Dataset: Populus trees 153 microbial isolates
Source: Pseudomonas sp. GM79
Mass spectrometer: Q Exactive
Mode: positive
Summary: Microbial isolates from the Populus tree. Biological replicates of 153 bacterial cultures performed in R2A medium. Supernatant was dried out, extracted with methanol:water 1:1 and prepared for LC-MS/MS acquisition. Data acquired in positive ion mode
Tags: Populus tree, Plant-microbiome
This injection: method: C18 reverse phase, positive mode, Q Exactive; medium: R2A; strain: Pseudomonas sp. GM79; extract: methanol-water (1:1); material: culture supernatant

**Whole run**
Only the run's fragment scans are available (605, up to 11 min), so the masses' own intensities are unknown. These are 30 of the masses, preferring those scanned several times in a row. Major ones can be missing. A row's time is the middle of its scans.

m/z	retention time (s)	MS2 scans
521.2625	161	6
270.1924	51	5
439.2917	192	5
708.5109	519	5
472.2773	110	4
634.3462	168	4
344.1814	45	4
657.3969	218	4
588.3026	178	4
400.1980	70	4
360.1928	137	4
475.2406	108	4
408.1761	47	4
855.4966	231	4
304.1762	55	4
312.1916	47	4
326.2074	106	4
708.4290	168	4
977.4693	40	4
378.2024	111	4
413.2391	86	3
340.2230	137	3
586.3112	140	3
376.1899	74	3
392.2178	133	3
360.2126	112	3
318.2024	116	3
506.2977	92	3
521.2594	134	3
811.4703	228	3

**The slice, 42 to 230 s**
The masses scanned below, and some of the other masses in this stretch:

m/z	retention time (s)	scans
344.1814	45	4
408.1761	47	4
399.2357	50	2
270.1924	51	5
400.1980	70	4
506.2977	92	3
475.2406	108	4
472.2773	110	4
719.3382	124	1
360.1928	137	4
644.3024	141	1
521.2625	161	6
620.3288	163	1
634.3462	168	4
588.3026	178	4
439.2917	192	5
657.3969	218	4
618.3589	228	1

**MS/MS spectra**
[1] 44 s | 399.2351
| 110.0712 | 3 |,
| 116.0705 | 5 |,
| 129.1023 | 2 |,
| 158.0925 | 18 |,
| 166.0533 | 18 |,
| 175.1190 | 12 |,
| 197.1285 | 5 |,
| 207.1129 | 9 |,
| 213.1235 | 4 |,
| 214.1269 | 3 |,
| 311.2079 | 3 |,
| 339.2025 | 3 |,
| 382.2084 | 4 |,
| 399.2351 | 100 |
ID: Ion C17H31N6O5+, likely [M+H]+ of C17H30N6O5; structure open. This scan alone may not settle the call. Estimated probability 0.90.
Fragment ions:
  399.2351 = C17H31N6O5+ precursor
  382.2084 = C17H28N5O5+ (NH3 lost)
  339.2025 = C16H27N4O4+ (CH4N2O lost)
  311.2079 = C15H27N4O3+ (C2H4N2O2 lost)
  213.1235 = C10H17N2O3+
  207.1129 = C11H15N2O2+
  197.1285 = C10H17N2O2+
  175.1190 = C6H15N4O2+
  166.0533 = C11H6N2+•
  158.0925 = C6H12N3O2+
  116.0705 = C5H10NO2+
  110.0712 = C5H8N3+

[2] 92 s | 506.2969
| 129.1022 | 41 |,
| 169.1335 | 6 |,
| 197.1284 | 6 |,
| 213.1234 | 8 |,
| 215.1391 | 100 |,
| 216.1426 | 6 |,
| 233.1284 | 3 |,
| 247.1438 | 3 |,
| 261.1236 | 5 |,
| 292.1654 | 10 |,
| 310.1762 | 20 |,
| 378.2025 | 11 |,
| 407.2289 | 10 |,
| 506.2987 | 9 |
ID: Ion C25H40N5O6+, likely [M+H]+ of C25H39N5O6; structure open. Estimated probability 0.90. Class: Polypeptides. This scan alone may not settle the call.
Fragment ions:
  506.2987 = C25H40N5O6+ precursor
  407.2289 = C20H31N4O5+ (C5H9NO lost)
  378.2025 = C19H28N3O5+
  310.1762 = C15H24N3O4+
  292.1654 = C15H22N3O3+
  261.1236 = C14H17N2O3+
  215.1391 = C10H19N2O3+
  213.1234 = C10H17N2O3+
  197.1284 = C10H17N2O2+
  169.1335 = C9H17N2O+
Structure candidates for C25H39N5O6 [M+H]+, most likely first:
  CC(C)C(NC(=O)C1CCCN1C(=O)C(Cc1ccc(O)cc1)NC(=O)C(N)CCCCN)C(=O)O (in silico), p=17%
  something else, p=83%

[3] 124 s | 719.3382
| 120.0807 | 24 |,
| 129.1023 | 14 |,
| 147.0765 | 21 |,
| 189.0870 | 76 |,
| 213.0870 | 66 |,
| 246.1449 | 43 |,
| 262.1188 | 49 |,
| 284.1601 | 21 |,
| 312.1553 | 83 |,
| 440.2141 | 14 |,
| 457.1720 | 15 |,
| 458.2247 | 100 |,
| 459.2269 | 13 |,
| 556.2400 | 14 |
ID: Ion C32H47N8O11+, likely [M+H]+ of C32H46N8O11; structure open. Estimated probability 0.90. Class: Polypeptides.
Fragment ions:
  556.2400 = C27H34N5O8+
  458.2247 = C19H32N5O8+
  312.1553 = C14H22N3O5+
  284.1601 = C13H22N3O4+
  262.1188 = C13H16N3O3+
  246.1449 = C10H20N3O4+
  213.0870 = C9H13N2O4+
  189.0870 = C7H13N2O4+
  147.0765 = C5H11N2O3+
  120.0807 = C8H10N+
Structure candidates for C32H46N8O11 [M+H]+, most likely first:
  CC(C)C(NC(=O)C(CC(=O)O)NC(=O)C1CCCN1C(=O)C(CC(N)=O)NC(=O)C(N)Cc1ccccc1)C(=O)NC(CCC(N)=O)C(=O)O (in silico), p=16%
  something else, p=84%

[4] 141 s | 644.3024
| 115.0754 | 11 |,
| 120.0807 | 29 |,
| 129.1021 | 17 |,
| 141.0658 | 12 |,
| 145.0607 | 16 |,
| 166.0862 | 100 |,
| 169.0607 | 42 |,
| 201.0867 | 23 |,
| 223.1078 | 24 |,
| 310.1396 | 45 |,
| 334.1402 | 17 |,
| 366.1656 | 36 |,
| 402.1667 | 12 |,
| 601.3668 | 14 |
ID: Tentative composition C30H42N7O9+. Estimated probability 0.53.
Fragment ions:
  402.1667 = C20H24N3O6+
  366.1656 = C17H24N3O6+
  310.1396 = C14H20N3O5+
  223.1078 = C11H15N2O3+
  201.0867 = C8H13N2O4+
  169.0607 = C7H9N2O3+
  166.0862 = C9H12NO2+
  145.0607 = C5H9N2O3+
  141.0658 = C6H9N2O2+
  120.0807 = C8H10N+
  115.0754 = C6H11O2+

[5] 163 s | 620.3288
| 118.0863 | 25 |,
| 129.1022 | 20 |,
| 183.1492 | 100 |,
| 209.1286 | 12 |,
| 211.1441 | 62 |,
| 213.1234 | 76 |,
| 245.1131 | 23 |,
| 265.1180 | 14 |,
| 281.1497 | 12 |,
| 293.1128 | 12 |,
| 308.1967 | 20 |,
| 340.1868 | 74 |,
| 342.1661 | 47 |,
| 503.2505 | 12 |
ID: Ion C30H46N5O9+, likely [M+H]+ of C30H45N5O9; structure open. Estimated probability 0.90. Class: Polypeptides.
Fragment ions:
  503.2505 = C25H35N4O7+
  342.1661 = C15H24N3O6+
  340.1868 = C16H26N3O5+
  308.1967 = C16H26N3O3+
  293.1128 = C14H17N2O5+
  281.1497 = C14H21N2O4+
  265.1180 = C13H17N2O4+
  245.1131 = C10H17N2O5+
  213.1234 = C10H17N2O3+
  211.1441 = C11H19N2O2+
  209.1286 = C11H17N2O2+
  183.1492 = C10H19N2O+
  118.0863 = C5H12NO2+

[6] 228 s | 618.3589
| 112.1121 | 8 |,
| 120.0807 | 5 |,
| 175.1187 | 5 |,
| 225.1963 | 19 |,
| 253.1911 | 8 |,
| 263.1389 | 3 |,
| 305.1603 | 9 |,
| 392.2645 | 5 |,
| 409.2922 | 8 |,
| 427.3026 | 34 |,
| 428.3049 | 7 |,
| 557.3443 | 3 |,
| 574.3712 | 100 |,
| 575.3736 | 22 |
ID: Ion C30H48N7O7+, likely [M+H]+ of C30H47N7O7; structure open. Estimated probability 0.70.
Fragment ions:
  574.3712 = C29H48N7O5+ (CO2 lost)
  427.3026 = C20H39N6O4+
  253.1911 = C14H25N2O2+
  225.1963 = C13H25N2O+
  175.1187 = C6H15N4O2+
  120.0807 = C8H10N+
  112.1121 = C7H14N+

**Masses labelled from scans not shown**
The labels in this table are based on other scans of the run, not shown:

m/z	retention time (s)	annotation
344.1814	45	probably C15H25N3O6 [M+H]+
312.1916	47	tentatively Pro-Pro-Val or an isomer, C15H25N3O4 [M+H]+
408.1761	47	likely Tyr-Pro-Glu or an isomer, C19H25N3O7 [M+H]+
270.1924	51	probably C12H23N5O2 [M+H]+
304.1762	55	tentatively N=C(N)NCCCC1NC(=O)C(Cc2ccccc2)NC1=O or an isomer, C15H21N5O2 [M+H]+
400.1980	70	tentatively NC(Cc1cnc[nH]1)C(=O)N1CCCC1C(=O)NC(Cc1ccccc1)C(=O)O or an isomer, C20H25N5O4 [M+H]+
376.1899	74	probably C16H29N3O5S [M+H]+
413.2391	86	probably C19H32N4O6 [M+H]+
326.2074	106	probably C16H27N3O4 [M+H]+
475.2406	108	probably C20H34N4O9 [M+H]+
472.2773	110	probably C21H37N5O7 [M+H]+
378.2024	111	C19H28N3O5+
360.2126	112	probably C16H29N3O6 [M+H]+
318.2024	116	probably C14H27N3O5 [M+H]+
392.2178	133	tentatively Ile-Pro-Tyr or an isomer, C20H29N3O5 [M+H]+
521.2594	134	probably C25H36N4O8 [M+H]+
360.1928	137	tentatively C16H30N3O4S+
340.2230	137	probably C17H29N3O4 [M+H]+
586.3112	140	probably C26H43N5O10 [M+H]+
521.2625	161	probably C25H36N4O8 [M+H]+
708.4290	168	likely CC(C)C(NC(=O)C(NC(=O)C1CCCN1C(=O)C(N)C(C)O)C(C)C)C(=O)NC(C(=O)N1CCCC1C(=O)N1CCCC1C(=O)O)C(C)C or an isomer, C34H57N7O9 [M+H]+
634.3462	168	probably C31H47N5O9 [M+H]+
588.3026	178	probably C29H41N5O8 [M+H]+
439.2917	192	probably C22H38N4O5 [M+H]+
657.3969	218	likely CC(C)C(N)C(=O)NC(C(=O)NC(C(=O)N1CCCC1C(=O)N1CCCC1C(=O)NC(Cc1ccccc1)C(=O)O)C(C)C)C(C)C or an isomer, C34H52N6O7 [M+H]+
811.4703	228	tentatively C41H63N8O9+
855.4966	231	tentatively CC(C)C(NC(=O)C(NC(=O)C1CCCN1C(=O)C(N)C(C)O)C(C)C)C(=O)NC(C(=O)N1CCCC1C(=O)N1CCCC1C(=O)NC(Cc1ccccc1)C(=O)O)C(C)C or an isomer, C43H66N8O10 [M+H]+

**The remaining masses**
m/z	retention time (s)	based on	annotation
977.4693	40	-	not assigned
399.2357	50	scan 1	probably C17H30N6O5 [M+H]+
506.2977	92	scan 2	probably C25H39N5O6 [M+H]+
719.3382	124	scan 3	probably C32H46N8O11 [M+H]+
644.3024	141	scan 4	tentatively C30H42N7O9+
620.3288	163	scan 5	probably C30H45N5O9 [M+H]+
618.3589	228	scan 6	probably C30H47N7O7 [M+H]+
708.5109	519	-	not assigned